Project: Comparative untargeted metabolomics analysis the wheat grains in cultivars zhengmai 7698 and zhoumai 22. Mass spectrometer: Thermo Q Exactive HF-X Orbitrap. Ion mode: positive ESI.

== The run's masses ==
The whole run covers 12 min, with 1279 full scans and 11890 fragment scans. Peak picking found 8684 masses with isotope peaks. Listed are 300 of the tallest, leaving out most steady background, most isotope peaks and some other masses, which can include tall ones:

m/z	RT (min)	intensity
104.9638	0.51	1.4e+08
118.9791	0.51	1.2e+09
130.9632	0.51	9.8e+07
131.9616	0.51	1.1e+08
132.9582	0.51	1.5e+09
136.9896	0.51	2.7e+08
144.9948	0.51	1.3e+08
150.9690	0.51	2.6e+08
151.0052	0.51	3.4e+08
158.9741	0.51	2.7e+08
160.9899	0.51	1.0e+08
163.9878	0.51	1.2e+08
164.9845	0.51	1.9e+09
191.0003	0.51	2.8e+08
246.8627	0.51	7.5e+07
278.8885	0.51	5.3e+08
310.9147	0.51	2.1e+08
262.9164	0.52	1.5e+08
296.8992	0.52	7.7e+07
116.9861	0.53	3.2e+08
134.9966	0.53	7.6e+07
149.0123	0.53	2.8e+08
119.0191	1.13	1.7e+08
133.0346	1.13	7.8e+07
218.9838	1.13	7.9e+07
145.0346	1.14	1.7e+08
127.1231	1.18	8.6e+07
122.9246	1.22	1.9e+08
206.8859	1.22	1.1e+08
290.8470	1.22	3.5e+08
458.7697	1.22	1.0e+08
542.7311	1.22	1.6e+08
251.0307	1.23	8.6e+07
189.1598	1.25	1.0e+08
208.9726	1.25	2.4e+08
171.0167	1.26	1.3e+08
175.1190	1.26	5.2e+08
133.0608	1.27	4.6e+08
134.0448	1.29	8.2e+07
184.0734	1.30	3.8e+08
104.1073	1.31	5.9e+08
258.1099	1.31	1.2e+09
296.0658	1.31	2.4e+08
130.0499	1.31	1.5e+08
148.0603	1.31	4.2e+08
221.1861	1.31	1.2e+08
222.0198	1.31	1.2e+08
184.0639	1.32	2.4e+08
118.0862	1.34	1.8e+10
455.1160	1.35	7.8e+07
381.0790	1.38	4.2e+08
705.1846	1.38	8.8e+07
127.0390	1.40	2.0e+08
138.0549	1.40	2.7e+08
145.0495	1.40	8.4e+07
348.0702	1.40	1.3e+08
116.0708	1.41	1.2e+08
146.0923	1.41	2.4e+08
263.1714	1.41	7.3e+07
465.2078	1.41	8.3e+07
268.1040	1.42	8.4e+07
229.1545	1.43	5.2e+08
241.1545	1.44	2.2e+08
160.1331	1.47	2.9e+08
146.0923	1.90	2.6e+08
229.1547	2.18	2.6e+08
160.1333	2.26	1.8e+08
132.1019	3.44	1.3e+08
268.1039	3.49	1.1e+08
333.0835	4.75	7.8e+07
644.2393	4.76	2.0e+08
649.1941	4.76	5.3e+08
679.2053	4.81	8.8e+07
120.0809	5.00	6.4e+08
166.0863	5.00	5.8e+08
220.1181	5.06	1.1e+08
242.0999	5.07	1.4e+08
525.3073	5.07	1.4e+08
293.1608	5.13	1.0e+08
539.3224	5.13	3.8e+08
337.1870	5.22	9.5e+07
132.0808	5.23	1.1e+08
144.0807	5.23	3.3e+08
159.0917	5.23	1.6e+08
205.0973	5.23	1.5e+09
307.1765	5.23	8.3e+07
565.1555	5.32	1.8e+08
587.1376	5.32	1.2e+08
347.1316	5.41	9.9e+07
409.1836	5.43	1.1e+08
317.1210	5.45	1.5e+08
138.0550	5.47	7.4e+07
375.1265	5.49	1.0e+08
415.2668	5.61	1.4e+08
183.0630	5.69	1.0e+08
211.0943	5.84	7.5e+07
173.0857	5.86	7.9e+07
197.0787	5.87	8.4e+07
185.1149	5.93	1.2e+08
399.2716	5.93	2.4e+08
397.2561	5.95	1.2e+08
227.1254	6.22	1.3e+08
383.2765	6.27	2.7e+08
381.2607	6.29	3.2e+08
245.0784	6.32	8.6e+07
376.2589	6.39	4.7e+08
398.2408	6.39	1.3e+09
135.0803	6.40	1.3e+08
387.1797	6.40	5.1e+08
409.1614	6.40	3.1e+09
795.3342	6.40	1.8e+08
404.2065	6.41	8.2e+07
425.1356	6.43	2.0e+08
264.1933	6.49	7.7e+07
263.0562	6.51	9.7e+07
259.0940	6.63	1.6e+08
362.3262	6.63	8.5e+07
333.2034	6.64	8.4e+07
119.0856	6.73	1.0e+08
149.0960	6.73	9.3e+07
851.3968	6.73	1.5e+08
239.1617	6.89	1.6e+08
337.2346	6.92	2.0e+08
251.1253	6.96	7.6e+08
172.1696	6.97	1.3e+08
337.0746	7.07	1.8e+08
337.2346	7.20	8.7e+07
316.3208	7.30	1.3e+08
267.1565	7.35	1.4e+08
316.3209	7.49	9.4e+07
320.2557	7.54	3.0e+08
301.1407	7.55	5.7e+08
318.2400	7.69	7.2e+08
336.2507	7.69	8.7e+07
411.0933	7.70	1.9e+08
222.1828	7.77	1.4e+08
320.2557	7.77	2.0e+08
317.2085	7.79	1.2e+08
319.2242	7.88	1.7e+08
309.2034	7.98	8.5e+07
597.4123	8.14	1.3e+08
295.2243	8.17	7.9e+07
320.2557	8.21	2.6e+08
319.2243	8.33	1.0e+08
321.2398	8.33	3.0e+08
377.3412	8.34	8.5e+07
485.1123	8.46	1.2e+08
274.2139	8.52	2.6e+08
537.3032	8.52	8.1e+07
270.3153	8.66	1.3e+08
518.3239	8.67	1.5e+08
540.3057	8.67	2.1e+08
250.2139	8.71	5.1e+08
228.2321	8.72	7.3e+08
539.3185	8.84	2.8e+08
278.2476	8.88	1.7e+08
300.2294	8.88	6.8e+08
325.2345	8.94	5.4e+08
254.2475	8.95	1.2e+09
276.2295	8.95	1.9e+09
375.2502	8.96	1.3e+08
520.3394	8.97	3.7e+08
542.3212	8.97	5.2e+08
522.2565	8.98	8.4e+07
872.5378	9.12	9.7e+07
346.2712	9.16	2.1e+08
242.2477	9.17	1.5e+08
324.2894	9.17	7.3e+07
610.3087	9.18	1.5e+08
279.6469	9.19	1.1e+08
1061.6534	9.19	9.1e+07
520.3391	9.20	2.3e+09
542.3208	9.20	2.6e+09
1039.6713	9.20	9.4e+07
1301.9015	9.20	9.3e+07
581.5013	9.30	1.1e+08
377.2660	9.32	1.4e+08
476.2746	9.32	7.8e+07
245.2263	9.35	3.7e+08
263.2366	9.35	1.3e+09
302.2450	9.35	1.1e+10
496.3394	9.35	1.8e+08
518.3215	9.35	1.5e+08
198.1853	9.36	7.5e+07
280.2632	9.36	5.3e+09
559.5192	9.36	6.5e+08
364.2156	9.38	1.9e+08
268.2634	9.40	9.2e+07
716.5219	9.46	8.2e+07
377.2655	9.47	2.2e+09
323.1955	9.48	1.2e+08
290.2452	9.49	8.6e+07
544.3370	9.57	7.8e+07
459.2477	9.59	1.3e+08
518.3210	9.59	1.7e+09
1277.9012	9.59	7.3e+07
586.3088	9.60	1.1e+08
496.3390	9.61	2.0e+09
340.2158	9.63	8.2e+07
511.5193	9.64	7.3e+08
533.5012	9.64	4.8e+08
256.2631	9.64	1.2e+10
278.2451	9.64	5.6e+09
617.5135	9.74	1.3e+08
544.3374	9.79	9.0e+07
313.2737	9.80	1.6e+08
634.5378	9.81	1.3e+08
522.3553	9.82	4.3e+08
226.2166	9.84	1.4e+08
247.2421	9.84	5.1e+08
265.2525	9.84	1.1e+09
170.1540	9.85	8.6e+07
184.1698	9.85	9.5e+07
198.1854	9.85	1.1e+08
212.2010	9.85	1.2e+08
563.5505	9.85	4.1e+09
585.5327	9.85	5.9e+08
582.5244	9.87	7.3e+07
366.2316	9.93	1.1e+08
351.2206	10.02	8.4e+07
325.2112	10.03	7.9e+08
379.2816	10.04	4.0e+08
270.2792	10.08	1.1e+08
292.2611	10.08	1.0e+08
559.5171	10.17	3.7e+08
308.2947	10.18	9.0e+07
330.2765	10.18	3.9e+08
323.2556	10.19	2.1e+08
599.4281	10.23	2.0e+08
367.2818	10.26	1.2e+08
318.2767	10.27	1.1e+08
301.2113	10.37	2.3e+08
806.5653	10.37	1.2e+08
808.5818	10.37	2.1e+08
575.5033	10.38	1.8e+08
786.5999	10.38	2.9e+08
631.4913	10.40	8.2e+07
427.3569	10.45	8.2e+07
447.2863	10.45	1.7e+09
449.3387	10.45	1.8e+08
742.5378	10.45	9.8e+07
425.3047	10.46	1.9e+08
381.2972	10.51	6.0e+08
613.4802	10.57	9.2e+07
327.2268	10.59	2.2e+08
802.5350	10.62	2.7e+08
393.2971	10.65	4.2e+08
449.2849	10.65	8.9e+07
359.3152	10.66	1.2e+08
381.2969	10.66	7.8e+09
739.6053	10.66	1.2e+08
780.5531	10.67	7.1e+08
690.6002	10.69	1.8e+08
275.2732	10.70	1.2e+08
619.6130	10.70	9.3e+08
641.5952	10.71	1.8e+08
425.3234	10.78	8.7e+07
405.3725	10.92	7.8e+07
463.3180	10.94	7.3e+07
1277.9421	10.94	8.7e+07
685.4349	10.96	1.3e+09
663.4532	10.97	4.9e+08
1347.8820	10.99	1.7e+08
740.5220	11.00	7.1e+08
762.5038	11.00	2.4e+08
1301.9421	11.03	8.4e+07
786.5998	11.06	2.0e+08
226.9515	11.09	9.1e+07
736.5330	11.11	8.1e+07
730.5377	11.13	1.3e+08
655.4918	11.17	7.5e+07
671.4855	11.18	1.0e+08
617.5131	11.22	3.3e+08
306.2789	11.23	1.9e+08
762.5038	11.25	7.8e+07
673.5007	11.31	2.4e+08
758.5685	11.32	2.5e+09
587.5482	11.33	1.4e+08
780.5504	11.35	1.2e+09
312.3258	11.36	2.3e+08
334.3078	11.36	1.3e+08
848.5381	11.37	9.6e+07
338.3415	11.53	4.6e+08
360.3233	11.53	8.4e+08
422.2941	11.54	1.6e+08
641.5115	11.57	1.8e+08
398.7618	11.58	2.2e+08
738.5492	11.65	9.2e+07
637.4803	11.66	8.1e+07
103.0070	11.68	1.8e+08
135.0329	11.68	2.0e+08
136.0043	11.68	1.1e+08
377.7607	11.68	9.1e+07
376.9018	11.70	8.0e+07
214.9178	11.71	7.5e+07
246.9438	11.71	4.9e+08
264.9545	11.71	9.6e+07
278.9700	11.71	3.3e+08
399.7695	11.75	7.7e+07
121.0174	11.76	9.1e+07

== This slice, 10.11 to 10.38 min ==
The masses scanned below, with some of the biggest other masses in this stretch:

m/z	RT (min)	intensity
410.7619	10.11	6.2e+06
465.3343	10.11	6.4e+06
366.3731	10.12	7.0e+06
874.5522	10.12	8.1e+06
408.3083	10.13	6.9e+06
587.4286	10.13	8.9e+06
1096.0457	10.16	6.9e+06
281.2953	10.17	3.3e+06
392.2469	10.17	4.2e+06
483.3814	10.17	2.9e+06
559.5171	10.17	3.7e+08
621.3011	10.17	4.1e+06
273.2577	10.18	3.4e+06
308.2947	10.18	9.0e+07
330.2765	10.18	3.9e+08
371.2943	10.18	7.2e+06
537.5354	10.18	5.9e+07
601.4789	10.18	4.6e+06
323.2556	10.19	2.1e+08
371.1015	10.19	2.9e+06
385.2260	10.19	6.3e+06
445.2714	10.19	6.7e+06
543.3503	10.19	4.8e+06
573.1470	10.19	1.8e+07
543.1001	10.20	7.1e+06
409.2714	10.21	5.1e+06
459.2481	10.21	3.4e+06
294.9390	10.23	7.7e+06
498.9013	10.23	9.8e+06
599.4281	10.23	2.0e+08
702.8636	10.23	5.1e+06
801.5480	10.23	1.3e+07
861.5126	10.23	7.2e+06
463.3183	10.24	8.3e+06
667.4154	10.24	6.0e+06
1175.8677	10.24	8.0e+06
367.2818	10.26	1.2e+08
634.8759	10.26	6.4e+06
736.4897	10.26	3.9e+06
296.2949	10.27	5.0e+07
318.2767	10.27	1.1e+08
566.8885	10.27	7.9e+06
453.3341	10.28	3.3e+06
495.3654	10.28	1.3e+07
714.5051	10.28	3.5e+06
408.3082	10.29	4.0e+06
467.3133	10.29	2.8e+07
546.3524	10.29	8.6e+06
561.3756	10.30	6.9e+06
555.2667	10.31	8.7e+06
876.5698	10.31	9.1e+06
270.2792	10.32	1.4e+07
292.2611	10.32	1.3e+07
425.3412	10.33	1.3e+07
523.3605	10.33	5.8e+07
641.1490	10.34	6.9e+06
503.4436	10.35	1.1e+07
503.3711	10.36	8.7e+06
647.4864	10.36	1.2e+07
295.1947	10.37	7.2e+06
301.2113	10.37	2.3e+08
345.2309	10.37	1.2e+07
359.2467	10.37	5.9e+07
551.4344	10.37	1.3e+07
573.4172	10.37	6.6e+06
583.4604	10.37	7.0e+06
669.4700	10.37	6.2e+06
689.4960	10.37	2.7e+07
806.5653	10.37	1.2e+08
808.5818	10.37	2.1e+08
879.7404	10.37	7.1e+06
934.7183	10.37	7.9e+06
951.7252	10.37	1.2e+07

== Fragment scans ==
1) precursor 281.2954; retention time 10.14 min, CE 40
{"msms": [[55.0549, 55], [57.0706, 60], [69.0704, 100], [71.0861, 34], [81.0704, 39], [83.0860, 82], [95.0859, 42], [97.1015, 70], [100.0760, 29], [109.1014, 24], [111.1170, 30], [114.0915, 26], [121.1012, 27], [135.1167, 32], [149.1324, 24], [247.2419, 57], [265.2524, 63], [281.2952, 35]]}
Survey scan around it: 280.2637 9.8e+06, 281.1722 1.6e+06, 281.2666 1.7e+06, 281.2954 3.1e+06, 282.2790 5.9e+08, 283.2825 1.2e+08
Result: By mass alone: 111.1170 C8H15+, 109.1014 C8H13+, 97.1015 C7H13+, 95.0859 C7H11+, 83.0860 C6H11+, 81.0704 C6H9+, 71.0861 C5H11+, 69.0704 C5H9+, 57.0706 C4H9+, 55.0549 C4H7+. The spectrum may be mixed.

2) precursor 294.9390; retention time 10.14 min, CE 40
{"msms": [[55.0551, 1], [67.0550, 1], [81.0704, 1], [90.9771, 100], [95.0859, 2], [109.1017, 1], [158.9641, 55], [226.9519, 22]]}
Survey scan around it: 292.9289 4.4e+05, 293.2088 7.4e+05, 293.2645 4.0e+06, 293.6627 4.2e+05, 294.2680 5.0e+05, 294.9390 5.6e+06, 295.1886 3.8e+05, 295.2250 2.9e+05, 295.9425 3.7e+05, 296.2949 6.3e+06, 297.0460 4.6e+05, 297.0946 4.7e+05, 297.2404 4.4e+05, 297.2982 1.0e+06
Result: Reads as salt cluster ion.

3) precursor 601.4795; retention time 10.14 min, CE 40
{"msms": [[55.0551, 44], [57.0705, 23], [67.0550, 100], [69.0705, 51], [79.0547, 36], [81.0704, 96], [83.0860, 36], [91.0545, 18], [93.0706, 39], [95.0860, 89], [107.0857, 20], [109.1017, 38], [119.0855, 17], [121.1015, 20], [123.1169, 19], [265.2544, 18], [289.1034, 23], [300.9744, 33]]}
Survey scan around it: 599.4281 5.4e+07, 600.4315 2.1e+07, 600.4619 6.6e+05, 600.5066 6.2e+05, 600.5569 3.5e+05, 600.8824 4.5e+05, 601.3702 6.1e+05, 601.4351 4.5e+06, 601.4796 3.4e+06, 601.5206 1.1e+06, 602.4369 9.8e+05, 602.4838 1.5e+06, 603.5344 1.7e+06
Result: Ion formula probably C36H66NaO5+. The spectrum may be mixed.
Peak assignments:
- 55.0551 = C4H7+
- 57.0705 = C4H9+
- 67.0550 = C5H7+
- 69.0705 = C5H9+
- 79.0547 = C6H7+
- 81.0704 = C6H9+
- 83.0860 = C6H11+
- 91.0545 = C7H7+
- 93.0706 = C7H9+
- 95.0860 = C7H11+
- 107.0857 = C8H11+
- 109.1017 = C8H13+
- 119.0855 = C9H11+
- 121.1015 = C9H13+
- 123.1169 = C9H15+
- 265.2544 = C18H33O+

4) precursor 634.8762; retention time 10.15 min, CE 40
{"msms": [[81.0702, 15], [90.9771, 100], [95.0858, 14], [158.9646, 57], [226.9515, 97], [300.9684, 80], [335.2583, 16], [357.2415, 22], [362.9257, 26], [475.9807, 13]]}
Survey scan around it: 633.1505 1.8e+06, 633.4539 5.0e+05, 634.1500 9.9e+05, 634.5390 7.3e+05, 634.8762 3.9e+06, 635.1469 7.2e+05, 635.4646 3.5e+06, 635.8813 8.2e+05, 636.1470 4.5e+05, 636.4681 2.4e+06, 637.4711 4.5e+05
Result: Reads as salt cluster ion. The spectrum may be mixed.

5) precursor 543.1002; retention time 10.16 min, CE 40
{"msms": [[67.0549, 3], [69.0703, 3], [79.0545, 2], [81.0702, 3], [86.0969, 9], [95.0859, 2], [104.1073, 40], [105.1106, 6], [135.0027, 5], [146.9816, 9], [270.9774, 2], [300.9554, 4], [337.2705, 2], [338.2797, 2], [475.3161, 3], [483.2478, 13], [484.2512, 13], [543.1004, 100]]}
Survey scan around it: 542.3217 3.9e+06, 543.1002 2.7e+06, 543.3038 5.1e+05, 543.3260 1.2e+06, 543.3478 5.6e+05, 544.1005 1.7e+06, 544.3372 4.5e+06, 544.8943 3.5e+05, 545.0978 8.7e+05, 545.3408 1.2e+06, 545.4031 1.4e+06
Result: By mass alone: 104.1073 C5H14NO+, 95.0859 C7H11+, 86.0969 C5H12N+, 81.0702 C6H9+, 69.0703 C5H9+, 67.0549 C5H7+. Commonly read as 104.1073 (choline), 86.0969 (leucine or isoleucine immonium), though other structures fit.

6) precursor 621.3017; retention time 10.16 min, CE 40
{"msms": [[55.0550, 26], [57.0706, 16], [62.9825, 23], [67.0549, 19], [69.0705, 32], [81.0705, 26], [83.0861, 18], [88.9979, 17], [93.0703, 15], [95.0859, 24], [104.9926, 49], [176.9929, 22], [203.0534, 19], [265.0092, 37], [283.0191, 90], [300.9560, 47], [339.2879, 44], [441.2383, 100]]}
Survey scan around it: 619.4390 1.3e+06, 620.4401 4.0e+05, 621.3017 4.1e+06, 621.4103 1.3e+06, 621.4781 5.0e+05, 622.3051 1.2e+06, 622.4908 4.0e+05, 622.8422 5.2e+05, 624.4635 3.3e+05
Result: C27H51NaO12P+; most likely C27H51O12P as [M+Na]+. No structure assigned. Likely class: Glycerophospholipids.
Peak assignments:
- 55.0550 = C4H7+
- 57.0706 = C4H9+
- 67.0549 = C5H7+
- 69.0705 = C5H9+
- 81.0705 = C6H9+
- 83.0861 = C6H11+
- 93.0703 = C7H9+
- 95.0859 = C7H11+
- 176.9929 = C3H7NaO5P+
- 203.0534 = C6H12NaO6+
- 265.0092 = C6H11NaO8P+
- 283.0191 = C6H13NaO9P+
- 339.2879 = C19H40NaO3+
- 441.2383 = C21H39NaO6P+

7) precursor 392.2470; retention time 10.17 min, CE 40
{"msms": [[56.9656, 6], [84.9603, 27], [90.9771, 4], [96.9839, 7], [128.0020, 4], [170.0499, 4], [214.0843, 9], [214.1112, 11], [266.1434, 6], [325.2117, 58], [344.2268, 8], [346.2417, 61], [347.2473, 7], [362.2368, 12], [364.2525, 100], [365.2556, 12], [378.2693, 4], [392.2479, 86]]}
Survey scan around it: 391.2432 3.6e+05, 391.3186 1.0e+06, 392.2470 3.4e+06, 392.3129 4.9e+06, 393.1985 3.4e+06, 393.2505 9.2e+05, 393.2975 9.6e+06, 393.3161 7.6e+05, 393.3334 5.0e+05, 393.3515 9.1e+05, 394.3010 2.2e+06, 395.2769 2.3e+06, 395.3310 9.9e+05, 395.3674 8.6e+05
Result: Losses from the precursor: CO to 364.2525, CH2O2 to 346.2417. The spectrum may be mixed.

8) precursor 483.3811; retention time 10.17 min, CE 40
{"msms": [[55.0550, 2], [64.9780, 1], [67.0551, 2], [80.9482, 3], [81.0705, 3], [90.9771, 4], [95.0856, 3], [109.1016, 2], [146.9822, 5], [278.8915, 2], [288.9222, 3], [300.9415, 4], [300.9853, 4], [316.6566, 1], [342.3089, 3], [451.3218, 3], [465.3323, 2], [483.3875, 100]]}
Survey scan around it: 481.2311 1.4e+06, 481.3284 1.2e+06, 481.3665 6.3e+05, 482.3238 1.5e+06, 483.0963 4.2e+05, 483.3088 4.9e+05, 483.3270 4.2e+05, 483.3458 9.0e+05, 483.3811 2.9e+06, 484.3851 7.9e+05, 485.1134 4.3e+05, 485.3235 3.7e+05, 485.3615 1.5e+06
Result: By mass alone: 109.1016 C8H13+, 95.0856 C7H11+, 81.0705 C6H9+, 67.0551 C5H7+, 55.0550 C4H7+.

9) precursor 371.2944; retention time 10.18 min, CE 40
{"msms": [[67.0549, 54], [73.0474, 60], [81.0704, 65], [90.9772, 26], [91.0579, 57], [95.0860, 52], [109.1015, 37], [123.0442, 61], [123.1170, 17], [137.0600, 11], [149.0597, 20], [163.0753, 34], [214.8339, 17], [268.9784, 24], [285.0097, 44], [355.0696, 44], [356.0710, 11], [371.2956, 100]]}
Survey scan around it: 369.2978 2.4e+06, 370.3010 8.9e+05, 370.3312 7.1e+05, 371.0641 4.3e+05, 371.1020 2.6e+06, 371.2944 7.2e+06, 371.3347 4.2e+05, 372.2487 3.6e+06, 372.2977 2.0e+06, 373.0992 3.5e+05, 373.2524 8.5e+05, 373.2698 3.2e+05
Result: C25H39O2+; most likely C25H38O2 as [M+H]+. No structure assigned.
Peak assignments:
- 67.0549 = C5H7+
- 81.0704 = C6H9+
- 95.0860 = C7H11+
- 109.1015 = C8H13+
- 123.0442 = C7H7O2+
- 123.1170 = C9H15+
- 137.0600 = C8H9O2+
- 149.0597 = C9H9O2+
- 163.0753 = C10H11O2+
- 371.2956 = C25H39O2+ (precursor)

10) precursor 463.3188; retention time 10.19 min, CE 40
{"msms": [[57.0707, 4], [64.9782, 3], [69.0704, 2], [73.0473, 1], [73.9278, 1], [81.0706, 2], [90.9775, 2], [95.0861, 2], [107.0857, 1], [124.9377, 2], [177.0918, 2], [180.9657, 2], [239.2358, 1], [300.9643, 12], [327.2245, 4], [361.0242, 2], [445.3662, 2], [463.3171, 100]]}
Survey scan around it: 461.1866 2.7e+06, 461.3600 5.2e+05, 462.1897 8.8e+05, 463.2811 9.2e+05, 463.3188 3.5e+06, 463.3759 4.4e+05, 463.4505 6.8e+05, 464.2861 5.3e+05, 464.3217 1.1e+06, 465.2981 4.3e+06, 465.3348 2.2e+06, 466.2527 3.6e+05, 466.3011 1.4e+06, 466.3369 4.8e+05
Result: Ion formula probably C29H44NaO3+. Another ion of the same compound would help confirm this.

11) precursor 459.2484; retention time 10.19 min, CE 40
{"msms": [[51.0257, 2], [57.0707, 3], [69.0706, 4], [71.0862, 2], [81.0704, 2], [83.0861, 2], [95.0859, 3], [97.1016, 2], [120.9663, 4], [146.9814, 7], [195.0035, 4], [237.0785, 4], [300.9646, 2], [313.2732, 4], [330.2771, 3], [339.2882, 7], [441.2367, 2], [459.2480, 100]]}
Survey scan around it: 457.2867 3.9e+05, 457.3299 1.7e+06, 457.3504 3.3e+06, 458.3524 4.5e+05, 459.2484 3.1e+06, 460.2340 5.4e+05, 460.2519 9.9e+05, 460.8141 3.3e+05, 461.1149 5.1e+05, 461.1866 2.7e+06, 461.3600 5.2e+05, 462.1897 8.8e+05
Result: C21H41NaO7P+; most likely C21H41O7P as [M+Na]+. No structure assigned. Likely class: Glycerophospholipids.
Peak assignments:
- 57.0707 = C4H9+
- 69.0706 = C5H9+
- 71.0862 = C5H11+
- 81.0704 = C6H9+
- 83.0861 = C6H11+
- 95.0859 = C7H11+
- 97.1016 = C7H13+
- 146.9814 = C2H5NaO4P+
- 195.0035 = C3H9NaO6P+
- 313.2732 = C19H37O3+
- 339.2882 = C19H40NaO3+
- 459.2480 = C21H41NaO7P+ (precursor)

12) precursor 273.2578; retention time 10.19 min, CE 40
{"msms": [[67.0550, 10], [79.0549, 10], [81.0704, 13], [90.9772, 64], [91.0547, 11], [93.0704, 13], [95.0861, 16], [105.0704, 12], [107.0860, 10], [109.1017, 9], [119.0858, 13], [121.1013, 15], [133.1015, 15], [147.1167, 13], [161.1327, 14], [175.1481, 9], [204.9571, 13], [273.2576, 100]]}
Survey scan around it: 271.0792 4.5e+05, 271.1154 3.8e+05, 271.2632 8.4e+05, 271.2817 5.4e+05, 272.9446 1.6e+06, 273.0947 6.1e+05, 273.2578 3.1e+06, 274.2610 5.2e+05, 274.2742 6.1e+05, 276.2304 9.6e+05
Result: Composition C20H33+; not identified further.
Peak assignments:
- 67.0550 = C5H7+
- 79.0549 = C6H7+
- 81.0704 = C6H9+
- 91.0547 = C7H7+
- 93.0704 = C7H9+
- 95.0861 = C7H11+
- 105.0704 = C8H9+
- 107.0860 = C8H11+
- 109.1017 = C8H13+
- 119.0858 = C9H11+
- 121.1013 = C9H13+
- 133.1015 = C10H13+
- 147.1167 = C11H15+
- 161.1327 = C12H17+
- 175.1481 = C13H19+ loss of C7H14
- 273.2576 = C20H33+ (precursor)

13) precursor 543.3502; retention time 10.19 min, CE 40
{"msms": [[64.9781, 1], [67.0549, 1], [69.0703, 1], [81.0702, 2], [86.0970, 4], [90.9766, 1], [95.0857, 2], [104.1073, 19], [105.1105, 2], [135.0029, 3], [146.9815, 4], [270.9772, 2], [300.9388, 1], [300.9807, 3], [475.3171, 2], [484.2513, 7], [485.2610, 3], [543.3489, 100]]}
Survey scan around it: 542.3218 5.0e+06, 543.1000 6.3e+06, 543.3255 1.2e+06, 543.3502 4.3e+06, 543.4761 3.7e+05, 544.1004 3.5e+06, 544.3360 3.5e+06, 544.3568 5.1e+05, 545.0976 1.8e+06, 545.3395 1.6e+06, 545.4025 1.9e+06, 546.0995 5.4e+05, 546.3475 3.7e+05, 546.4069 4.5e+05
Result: By mass alone: 104.1073 C5H14NO+, 95.0857 C7H11+, 86.0970 C5H12N+, 81.0702 C6H9+, 69.0703 C5H9+, 67.0549 C5H7+. Commonly read as 104.1073 (choline), 86.0970 (leucine or isoleucine immonium), though other structures fit. The spectrum may be mixed.

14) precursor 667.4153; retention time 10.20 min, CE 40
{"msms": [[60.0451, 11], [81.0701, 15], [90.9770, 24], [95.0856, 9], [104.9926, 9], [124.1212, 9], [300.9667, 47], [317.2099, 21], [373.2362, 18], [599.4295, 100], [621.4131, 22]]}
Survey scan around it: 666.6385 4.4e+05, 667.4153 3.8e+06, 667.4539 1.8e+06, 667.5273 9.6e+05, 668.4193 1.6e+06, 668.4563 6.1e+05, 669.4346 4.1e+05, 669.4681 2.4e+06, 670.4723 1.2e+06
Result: Losses from the precursor: CH2O2 to 621.4131. By mass alone: 95.0856 C7H11+, 81.0701 C6H9+, 60.0451 C2H6NO+.

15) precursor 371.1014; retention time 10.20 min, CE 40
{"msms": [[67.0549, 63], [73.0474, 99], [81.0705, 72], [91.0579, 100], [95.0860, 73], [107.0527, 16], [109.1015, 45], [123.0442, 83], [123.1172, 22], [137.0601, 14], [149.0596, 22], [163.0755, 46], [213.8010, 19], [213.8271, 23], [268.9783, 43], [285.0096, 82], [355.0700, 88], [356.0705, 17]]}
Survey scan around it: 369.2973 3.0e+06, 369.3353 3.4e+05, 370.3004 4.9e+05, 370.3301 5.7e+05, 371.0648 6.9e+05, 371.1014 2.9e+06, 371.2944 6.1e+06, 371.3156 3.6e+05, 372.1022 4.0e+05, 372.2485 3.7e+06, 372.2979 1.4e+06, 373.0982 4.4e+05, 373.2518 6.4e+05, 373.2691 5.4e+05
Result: By mass alone: 123.1172 C9H15+, 123.0442 C7H7O2+, 109.1015 C8H13+, 95.0860 C7H11+, 81.0705 C6H9+, 67.0549 C5H7+. The spectrum may be mixed.

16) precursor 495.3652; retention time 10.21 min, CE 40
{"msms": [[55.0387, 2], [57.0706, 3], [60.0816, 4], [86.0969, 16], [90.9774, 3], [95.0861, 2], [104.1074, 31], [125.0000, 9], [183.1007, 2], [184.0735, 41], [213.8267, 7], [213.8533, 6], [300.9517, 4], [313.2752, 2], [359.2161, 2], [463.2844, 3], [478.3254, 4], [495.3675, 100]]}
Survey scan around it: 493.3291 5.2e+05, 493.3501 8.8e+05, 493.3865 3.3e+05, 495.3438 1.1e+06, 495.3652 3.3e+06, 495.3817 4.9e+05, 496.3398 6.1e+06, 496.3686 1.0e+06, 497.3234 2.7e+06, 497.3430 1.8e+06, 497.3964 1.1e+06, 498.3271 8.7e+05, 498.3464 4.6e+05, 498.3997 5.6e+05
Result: By mass alone: 104.1074 C5H14NO+, 95.0861 C7H11+, 86.0969 C5H12N+, 60.0816 C3H10N+, 57.0706 C4H9+. Commonly read as 104.1074 (choline), though other structures fit.

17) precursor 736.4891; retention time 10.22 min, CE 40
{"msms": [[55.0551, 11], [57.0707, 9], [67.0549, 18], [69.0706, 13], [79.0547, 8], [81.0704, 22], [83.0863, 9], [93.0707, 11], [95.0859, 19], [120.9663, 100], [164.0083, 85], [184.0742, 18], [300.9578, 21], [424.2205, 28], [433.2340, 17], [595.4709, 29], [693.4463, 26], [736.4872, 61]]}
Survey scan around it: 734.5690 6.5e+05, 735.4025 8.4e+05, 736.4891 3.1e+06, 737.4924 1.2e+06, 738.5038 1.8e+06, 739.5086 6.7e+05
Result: Composition C39H72NNaO8P+; not identified further. Likely class: Glycerophospholipids.
Peak assignments:
- 55.0551 = C4H7+
- 57.0707 = C4H9+
- 67.0549 = C5H7+
- 69.0706 = C5H9+
- 79.0547 = C6H7+
- 81.0704 = C6H9+
- 83.0863 = C6H11+
- 93.0707 = C7H9+
- 95.0859 = C7H11+
- 164.0083 = C2H8NNaO4P+
- 433.2340 = C19H39NaO7P+
- 595.4709 = C37H64NaO4+
- 693.4463 = C37H67NaO8P+ loss of C2H5N
- 736.4872 = C39H72NNaO8P+ (precursor)

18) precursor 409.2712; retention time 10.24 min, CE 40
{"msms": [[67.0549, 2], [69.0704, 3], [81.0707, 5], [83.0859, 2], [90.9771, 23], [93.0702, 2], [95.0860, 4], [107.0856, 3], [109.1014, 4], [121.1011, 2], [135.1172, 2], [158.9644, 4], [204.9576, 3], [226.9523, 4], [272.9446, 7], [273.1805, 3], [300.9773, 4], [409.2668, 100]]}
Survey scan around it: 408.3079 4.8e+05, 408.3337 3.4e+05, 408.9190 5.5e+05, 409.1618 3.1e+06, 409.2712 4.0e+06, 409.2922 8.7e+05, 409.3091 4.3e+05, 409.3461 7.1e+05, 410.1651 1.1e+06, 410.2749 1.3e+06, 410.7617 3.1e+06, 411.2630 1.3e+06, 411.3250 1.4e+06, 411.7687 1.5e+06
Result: By mass alone: 135.1172 C10H15+, 121.1011 C9H13+, 109.1014 C8H13+, 107.0856 C8H11+, 95.0860 C7H11+, 93.0702 C7H9+, 83.0859 C6H11+, 81.0707 C6H9+, 69.0704 C5H9+, 67.0549 C5H7+. The spectrum may be mixed.

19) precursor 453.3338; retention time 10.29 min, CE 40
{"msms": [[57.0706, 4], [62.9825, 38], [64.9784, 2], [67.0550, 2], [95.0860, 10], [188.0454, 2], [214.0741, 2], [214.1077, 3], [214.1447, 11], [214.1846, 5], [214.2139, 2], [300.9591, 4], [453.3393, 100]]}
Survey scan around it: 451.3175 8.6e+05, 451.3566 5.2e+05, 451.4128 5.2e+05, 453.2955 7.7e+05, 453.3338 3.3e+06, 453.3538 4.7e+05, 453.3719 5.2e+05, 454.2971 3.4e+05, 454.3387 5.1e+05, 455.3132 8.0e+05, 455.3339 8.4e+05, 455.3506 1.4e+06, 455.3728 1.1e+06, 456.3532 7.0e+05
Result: By mass alone: 95.0860 C7H11+, 67.0550 C5H7+, 57.0706 C4H9+.

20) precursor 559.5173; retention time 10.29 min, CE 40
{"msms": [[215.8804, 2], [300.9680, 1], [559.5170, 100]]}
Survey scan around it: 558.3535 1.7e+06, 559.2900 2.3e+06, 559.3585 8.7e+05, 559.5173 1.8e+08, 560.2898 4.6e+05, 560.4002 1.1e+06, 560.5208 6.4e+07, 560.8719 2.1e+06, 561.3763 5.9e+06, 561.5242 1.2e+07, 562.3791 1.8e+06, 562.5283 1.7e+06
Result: Composition C34H68N2NaO2+; not identified further. Another ion of the same compound would help confirm this.

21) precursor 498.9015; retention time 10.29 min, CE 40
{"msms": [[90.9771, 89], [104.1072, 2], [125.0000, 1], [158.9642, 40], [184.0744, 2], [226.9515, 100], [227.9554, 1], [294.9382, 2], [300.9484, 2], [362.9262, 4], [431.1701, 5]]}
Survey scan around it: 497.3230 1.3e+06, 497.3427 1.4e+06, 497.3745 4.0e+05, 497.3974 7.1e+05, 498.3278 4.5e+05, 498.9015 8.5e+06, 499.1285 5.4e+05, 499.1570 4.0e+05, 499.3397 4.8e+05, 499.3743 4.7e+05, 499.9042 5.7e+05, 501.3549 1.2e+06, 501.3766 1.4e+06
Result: Reads as salt cluster ion.

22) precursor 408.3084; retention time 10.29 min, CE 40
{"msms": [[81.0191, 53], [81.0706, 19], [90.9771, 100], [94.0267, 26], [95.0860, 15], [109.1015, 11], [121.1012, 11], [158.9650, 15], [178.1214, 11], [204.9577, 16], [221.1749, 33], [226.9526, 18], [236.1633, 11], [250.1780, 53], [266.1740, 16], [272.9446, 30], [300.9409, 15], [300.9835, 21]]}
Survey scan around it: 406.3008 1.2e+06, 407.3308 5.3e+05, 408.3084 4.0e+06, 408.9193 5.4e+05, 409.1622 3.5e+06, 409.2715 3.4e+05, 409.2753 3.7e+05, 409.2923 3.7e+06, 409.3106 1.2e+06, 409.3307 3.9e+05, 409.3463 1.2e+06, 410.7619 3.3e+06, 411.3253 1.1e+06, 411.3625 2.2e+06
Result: By mass alone: 121.1012 C9H13+, 109.1015 C8H13+, 95.0860 C7H11+, 81.0706 C6H9+.

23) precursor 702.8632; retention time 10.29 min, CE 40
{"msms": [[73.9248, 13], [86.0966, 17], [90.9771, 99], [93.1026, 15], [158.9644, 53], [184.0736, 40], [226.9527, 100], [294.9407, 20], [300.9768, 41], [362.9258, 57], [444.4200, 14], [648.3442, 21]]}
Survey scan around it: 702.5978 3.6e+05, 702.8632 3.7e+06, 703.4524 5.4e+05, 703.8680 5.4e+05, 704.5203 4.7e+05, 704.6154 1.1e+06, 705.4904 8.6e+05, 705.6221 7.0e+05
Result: Reads as salt cluster ion. This scan alone may not settle the call.

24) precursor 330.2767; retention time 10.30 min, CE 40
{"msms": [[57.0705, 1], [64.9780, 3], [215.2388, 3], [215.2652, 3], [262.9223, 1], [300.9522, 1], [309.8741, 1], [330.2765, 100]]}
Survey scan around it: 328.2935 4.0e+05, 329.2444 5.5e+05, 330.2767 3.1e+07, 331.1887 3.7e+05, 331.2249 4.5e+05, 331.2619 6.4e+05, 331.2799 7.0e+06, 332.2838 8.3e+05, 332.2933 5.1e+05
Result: Composition C20H37NNaO+; not identified further. Another ion of the same compound would help confirm this.

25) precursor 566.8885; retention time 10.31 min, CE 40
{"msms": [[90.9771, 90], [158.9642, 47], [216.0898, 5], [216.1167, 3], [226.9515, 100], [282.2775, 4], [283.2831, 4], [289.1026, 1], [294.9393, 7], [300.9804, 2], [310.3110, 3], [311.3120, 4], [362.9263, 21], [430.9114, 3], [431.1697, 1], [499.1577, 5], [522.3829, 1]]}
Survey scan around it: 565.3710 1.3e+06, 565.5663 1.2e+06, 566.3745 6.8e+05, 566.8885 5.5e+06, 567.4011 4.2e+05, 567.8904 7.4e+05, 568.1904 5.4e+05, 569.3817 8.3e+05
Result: Reads as salt cluster ion.

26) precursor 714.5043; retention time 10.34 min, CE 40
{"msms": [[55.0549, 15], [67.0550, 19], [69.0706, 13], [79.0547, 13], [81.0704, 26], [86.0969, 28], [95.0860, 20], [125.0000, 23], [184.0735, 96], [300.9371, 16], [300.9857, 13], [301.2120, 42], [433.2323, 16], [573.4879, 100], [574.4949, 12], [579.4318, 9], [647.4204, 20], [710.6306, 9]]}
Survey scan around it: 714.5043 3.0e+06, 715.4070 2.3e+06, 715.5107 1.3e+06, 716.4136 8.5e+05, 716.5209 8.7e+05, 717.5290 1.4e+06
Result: Ion formula probably C39H73NO8P+. Likely class: Glycerophospholipids.
Peak assignments:
- 55.0549 = C4H7+
- 67.0550 = C5H7+
- 69.0706 = C5H9+
- 79.0547 = C6H7+
- 81.0704 = C6H9+
- 86.0969 = C5H12N+
- 95.0860 = C7H11+
- 125.0000 = C2H6O4P+
- 184.0735 = C5H15NO4P+
- 573.4879 = C37H65O4+
- 574.4949 = C33H69NO4P+

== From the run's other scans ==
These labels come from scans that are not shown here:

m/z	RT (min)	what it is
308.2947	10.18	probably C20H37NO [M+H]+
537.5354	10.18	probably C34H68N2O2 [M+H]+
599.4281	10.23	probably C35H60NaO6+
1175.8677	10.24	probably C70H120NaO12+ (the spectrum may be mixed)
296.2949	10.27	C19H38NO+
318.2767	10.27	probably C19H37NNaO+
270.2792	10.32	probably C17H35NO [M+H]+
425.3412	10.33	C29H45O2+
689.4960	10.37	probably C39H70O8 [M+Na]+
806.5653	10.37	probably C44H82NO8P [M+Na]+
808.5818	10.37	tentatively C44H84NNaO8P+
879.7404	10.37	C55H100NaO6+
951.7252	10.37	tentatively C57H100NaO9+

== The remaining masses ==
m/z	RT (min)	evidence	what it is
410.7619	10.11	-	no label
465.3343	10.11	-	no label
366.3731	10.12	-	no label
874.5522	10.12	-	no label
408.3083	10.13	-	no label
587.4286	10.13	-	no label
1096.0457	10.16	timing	probably [2M+Na]+ of the molecule that gives 537.5354 (C34H68N2O2)
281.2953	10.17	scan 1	no label
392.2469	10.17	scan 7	no label
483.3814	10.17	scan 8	no label
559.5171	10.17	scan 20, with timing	probably [M+Na]+ of the molecule that gives 537.5354 (C34H68N2O2)
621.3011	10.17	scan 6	probably C27H51O12P [M+Na]+
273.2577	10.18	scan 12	C20H33+
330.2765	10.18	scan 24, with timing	probably [M+Na]+ of the molecule that gives 308.2947 (C20H37NO)
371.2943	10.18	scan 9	probably C25H38O2 [M+H]+
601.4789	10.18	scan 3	tentatively C36H66NaO5+ (the spectrum may be mixed)
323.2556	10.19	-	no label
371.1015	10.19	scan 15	no label
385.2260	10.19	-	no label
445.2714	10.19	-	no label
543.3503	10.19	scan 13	no label
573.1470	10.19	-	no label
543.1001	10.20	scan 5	no label
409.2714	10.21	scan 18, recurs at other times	no label (perhaps background, or a peak's tail)
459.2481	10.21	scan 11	probably C21H41O7P [M+Na]+
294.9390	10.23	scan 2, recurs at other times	probably a salt cluster ion (perhaps background, or a peak's tail)
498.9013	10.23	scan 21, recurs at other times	probably a salt cluster ion (perhaps background, or a peak's tail)
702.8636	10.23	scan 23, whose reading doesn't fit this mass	no label
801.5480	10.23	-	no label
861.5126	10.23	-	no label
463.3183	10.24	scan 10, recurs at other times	tentatively C29H44NaO3+ (perhaps background, or a peak's tail)
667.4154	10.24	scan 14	no label
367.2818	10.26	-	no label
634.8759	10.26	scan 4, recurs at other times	probably a salt cluster ion (perhaps background, or a peak's tail)
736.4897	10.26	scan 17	C39H72NNaO8P+
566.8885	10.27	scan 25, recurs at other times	probably a salt cluster ion (perhaps background, or a peak's tail)
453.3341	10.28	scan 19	no label
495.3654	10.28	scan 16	no label
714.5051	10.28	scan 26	tentatively C39H73NO8P+
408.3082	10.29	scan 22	no label
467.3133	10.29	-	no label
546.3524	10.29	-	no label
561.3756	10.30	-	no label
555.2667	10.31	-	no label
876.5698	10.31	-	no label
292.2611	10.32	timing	probably [M+Na]+ of the molecule that gives 270.2792 (C17H35NO)
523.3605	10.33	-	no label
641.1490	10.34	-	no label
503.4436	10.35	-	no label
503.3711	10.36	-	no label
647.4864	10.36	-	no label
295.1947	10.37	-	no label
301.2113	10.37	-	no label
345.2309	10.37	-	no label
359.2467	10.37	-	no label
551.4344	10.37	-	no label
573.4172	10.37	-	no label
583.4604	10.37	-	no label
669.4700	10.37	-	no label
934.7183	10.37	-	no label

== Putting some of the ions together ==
- At 10.18 min, 2 masses probably come from one molecule, C20H37NO: 308.2947 [M+H]+ and 330.2765 [M+Na]+.
- At 10.18 min, 3 masses probably come from one molecule, C34H68N2O2: 537.5354 [M+H]+, 559.5171 [M+Na]+ and 1096.0457 [2M+Na]+.
- At 10.32 min, 2 masses probably come from one molecule, C17H35NO: 270.2792 [M+H]+ and 292.2611 [M+Na]+.